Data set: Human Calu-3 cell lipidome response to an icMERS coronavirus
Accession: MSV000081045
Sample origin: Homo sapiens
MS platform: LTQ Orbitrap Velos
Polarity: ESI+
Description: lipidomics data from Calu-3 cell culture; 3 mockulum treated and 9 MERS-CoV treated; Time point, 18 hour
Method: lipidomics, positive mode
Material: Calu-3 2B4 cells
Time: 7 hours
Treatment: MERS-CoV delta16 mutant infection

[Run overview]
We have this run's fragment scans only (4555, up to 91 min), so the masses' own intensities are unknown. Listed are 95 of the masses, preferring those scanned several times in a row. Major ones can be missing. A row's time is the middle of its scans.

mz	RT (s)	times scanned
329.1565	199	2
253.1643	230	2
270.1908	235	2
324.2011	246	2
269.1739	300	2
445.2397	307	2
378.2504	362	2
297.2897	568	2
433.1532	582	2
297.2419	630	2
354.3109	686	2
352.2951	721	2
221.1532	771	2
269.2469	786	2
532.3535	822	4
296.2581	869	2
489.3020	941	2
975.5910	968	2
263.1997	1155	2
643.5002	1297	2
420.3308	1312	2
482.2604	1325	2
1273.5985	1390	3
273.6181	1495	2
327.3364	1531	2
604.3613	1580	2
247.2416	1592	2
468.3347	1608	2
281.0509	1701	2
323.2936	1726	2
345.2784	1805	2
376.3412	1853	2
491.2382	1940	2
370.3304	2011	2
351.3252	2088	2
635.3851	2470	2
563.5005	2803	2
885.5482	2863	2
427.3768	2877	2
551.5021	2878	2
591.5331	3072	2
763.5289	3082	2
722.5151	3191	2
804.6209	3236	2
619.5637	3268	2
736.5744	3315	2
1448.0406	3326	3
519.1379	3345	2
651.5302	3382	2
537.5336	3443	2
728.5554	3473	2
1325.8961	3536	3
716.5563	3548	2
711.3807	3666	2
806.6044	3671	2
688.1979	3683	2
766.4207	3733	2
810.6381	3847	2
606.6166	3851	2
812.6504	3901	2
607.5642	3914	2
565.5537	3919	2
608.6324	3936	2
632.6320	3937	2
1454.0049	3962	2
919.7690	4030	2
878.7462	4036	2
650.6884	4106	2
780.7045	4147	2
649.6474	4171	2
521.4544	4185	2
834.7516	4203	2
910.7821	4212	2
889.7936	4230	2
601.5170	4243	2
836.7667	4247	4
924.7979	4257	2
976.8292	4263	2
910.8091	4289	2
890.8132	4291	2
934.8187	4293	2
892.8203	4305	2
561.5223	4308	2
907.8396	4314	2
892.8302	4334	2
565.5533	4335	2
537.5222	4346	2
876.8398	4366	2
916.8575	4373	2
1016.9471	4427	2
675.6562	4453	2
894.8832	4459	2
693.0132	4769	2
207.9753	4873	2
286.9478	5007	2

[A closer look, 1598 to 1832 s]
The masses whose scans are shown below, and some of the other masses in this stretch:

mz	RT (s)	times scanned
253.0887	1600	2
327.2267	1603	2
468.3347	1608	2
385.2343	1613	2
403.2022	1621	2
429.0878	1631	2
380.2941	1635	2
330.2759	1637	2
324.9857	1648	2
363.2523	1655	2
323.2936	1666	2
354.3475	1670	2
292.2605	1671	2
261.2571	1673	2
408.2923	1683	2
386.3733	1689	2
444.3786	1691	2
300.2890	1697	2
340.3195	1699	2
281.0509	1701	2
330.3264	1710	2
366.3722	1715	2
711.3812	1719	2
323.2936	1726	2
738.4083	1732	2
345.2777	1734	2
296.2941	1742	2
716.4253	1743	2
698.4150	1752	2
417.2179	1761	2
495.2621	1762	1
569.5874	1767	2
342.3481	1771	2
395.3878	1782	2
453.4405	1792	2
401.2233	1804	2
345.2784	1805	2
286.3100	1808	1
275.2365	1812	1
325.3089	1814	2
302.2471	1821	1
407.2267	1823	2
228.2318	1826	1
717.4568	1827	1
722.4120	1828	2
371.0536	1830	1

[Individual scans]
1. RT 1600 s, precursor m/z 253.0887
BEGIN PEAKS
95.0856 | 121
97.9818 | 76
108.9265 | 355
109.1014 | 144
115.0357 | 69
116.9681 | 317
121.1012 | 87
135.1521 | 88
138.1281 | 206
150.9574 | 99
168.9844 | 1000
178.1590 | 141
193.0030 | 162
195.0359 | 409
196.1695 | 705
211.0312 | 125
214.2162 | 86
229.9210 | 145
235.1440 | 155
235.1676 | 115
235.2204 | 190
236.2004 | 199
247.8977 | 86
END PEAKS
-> Small ions: 121.1012 C9H13+, 109.1014 C8H13+, 95.0856 C7H11+.

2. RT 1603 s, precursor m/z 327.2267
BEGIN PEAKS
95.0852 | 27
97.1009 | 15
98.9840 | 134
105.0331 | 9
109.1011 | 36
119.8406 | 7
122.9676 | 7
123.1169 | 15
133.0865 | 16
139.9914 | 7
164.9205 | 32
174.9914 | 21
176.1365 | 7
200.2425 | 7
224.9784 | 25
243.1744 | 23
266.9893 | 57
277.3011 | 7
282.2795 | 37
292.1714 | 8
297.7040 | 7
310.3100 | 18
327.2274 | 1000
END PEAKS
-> Small ions: 133.0865 C6H13O3+, 123.1169 C9H15+, 109.1011 C8H13+, 97.1009 C7H13+, 95.0852 C7H11+.

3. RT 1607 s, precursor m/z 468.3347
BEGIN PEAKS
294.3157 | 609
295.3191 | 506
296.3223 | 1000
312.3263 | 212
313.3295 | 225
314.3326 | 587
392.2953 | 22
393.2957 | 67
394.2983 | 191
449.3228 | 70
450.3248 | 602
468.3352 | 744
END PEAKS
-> Best ion formula, uncertain: C23H49NO6P+. The selected precursor is its M+2 isotope peak.

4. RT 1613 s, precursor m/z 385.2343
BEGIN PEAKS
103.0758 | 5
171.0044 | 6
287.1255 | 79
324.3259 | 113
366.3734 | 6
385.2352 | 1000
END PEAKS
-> Ion formula C22H34NaO4+; adduct and structure open.

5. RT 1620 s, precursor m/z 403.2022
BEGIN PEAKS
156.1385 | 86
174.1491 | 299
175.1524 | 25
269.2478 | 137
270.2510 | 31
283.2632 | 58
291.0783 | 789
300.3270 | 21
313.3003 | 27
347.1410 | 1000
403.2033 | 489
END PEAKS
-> Mass differences fit C4H8 to 347.1410. Small ions: 174.1491 C9H20NO2+, 156.1385 C9H18NO+.

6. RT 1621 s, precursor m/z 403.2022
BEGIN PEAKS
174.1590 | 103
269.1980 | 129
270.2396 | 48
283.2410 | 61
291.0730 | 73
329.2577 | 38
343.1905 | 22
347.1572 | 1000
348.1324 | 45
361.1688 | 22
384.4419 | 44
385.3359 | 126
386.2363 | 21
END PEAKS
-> Tentative formulas, best first: C23H32O4P+, score 0.09.

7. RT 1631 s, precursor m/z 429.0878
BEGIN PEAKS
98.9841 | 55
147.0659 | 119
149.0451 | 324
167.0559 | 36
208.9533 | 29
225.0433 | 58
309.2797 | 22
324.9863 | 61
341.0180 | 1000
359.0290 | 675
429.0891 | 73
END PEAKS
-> Likely siloxane background ion. Estimated probability 0.95.

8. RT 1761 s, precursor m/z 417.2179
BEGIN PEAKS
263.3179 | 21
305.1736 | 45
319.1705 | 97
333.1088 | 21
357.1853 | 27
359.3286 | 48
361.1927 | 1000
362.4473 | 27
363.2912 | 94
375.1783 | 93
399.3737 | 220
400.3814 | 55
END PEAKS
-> Tentative formulas, best first: C24H34O4P+, score 0.11.

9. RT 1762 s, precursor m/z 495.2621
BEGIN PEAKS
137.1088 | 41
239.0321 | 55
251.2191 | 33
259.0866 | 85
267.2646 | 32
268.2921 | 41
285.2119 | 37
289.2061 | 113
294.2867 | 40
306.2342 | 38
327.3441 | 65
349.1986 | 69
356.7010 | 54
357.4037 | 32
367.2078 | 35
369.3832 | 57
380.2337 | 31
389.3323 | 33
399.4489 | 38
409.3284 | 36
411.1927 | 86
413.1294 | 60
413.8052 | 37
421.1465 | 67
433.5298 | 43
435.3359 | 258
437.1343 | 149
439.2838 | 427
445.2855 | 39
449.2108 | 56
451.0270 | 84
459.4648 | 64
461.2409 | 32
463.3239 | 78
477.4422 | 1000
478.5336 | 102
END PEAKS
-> Best ion formula, uncertain: C28H41NaO4P+. Another ion of the same compound would help confirm this.

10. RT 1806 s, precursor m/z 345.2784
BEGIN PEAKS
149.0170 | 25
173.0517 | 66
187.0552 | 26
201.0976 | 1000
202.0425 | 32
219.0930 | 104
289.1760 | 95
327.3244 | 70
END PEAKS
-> Ion formula C23H37O2+; adduct and structure open. This scan alone may not settle the call. Some main peaks are unassigned, so the spectrum may be mixed.

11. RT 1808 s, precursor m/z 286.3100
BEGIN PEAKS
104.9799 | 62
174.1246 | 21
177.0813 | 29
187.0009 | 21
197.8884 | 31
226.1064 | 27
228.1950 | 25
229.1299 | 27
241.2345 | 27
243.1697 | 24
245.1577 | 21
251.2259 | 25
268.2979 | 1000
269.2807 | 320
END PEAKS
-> Best ion formula, uncertain: C18H40NO+.

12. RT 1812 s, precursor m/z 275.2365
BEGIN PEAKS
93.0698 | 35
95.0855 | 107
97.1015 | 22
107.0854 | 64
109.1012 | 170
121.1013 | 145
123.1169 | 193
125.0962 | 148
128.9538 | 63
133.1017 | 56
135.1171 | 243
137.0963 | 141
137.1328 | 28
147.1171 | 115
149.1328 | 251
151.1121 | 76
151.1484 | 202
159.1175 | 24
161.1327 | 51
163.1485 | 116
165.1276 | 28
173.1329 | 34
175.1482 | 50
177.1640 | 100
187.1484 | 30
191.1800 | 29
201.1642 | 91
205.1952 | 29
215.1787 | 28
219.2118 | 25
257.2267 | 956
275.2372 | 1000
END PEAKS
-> Fragment formulas: 257.2267 C19H29+, 151.1484 C11H19+, 149.1328 C11H17+, 135.1171 C10H15+, 123.1169 C9H15+, 109.1012 C8H13+. Likely formula C19H30O ([M+H]+, ion C19H31O+). Estimated probability 0.81.

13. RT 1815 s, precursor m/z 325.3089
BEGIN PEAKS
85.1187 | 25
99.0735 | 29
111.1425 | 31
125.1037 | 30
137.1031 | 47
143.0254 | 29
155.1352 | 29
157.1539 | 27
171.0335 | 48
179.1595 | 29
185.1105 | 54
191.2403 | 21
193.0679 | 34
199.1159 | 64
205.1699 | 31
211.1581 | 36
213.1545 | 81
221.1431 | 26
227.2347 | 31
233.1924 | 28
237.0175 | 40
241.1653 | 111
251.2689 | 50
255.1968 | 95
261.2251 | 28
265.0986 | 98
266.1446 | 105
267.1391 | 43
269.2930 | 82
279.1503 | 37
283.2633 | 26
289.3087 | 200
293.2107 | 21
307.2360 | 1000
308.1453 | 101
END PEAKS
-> Best ion formula, uncertain: C21H41O2+. This scan alone may not settle the call. Some main peaks are unassigned, so the spectrum may be mixed.

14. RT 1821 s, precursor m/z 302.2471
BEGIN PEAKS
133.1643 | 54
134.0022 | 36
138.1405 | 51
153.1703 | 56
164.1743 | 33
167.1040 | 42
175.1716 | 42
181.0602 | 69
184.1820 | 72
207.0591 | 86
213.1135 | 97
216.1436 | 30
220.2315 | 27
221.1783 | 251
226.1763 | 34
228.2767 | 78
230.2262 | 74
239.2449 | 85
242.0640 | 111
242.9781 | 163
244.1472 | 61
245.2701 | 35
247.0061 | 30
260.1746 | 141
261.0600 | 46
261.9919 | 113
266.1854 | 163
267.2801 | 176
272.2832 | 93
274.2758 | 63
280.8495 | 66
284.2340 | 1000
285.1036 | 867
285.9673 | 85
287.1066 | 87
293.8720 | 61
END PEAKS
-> Best ion formula, uncertain: C20H32NO+. Some main peaks are unassigned, so the spectrum may be mixed.

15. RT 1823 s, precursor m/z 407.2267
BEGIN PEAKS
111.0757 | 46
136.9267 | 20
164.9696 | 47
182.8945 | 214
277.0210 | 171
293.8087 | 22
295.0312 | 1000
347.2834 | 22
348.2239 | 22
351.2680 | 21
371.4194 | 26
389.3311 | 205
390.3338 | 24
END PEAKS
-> Ion formula C20H39O4S2+; adduct and structure open. This scan alone may not settle the call. Some main peaks are unassigned, so the spectrum may be mixed.

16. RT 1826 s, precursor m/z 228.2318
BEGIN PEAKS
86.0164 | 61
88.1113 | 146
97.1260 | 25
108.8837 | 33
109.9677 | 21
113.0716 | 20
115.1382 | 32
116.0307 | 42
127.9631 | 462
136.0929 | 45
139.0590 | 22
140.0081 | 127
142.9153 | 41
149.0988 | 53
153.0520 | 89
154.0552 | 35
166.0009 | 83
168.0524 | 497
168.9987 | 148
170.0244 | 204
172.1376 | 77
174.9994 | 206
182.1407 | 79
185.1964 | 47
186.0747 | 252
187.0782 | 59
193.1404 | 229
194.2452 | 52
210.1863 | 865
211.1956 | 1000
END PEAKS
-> Best ion formula, uncertain: C14H30NO+. This scan alone may not settle the call. Some main peaks are unassigned, so the spectrum may be mixed.

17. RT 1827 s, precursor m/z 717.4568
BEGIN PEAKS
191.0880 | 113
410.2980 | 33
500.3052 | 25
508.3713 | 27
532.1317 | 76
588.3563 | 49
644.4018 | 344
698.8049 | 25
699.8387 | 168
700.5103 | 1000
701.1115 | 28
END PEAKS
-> Best ion formula, uncertain: C42H61N4O6+. This scan alone may not settle the call. Some main peaks are unassigned, so the spectrum may be mixed.

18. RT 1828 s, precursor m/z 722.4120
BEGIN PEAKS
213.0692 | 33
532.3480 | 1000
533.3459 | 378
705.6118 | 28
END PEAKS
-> [M+Na]+ of C42H57N3O6; best candidate, uncertain: Antioxidant TH-1790, Cc1cc(C(C)(C)C)c(O)c(C)c1Cn1c(=O)n(Cc2c(C)cc(C(C)(C)C)c(O)c2C)c(=O)n(Cc2c(C)cc(C(C)(C)C)c(O)c2C)c1=O. Estimated probability 0.53. Class: Benzene and substituted derivatives. This scan alone may not settle the call.
Ranked candidates for C42H57N3O6 [M+Na]+:
  Antioxidant TH-1790, Cc1cc(C(C)(C)C)c(O)c(C)c1Cn1c(=O)n(Cc2c(C)cc(C(C)(C)C)c(O)c2C)c(=O)n(Cc2c(C)cc(C(C)(C)C)c(O)c2C)c1=O 53%
  CCc1cc(Cn2c(=O)n(Cc3cc(CC)c(O)c(C(C)(C)C)c3)c(=O)n(Cc3cc(CC)c(O)c(C(C)(C)C)c3)c2=O)cc(C(C)(C)C)c1O 3%
  CC(C)c1cc(Cn2c(=O)n(Cc3cc(C(C)C)c(O)c(C(C)C)c3)c(=O)n(Cc3cc(C(C)C)c(O)c(C(C)C)c3)c2=O)cc(C(C)C)c1O 3%
  something else 41%

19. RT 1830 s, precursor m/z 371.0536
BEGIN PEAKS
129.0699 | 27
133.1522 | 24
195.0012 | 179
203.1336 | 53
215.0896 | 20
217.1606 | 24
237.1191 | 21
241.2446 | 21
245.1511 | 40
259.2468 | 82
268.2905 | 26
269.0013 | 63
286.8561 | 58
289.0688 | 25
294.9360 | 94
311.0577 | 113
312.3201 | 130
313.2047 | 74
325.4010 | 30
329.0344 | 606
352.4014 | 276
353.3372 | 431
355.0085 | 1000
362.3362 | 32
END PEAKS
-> Likely metal adduct ion. This scan alone may not settle the call. Estimated probability 0.76.

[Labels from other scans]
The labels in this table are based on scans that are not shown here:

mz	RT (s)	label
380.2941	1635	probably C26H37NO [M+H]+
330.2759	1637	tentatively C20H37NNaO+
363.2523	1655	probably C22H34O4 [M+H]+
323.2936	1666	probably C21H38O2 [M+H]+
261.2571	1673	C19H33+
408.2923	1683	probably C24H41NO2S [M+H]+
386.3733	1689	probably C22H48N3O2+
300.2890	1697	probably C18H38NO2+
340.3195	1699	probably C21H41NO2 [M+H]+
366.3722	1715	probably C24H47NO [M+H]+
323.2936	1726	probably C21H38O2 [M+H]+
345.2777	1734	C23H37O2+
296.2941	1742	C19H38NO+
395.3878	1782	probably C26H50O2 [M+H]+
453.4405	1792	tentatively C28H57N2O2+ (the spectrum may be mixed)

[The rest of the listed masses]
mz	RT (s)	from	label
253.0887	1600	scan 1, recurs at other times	unlabelled (perhaps background, or a peak's tail)
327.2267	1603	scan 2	unlabelled
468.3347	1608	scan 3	perhaps an isotope peak of C23H49NO6P+
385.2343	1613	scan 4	probably C22H34NaO4+
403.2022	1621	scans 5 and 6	unlabelled
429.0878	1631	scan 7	probably a siloxane background ion
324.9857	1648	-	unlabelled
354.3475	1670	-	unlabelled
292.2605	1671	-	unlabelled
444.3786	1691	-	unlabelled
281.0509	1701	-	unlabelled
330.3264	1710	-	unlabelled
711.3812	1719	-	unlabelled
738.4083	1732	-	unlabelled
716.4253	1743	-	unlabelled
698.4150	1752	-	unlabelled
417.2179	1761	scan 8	unlabelled
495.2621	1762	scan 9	tentatively C28H41NaO4P+
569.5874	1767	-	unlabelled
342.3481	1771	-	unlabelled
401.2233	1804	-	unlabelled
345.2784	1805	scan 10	probably C23H37O2+ (the spectrum may be mixed)
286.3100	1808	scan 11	tentatively C18H40NO+
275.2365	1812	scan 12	probably C19H30O [M+H]+
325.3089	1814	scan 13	tentatively C21H41O2+ (the spectrum may be mixed)
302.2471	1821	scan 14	tentatively C20H32NO+ (the spectrum may be mixed)
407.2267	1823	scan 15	probably C20H39O4S2+ (the spectrum may be mixed)
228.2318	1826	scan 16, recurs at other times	tentatively C14H30NO+ (the spectrum may be mixed) (perhaps background, or a peak's tail)
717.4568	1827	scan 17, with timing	probably [M+NH4]+ of the molecule that gives 722.4120 (tentatively Antioxidant TH-1790), usually a lab contaminant
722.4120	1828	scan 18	tentatively Antioxidant TH-1790, C42H57N3O6 [M+Na]+, usually a lab contaminant
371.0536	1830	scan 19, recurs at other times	probably a metal adduct ion (perhaps background, or a peak's tail)

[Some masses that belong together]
- At 1828 s, 2 masses probably come from one molecule, tentatively Antioxidant TH-1790 (C42H57N3O6), usually a lab contaminant: 722.4120 [M+Na]+ and 717.4568 [M+NH4]+.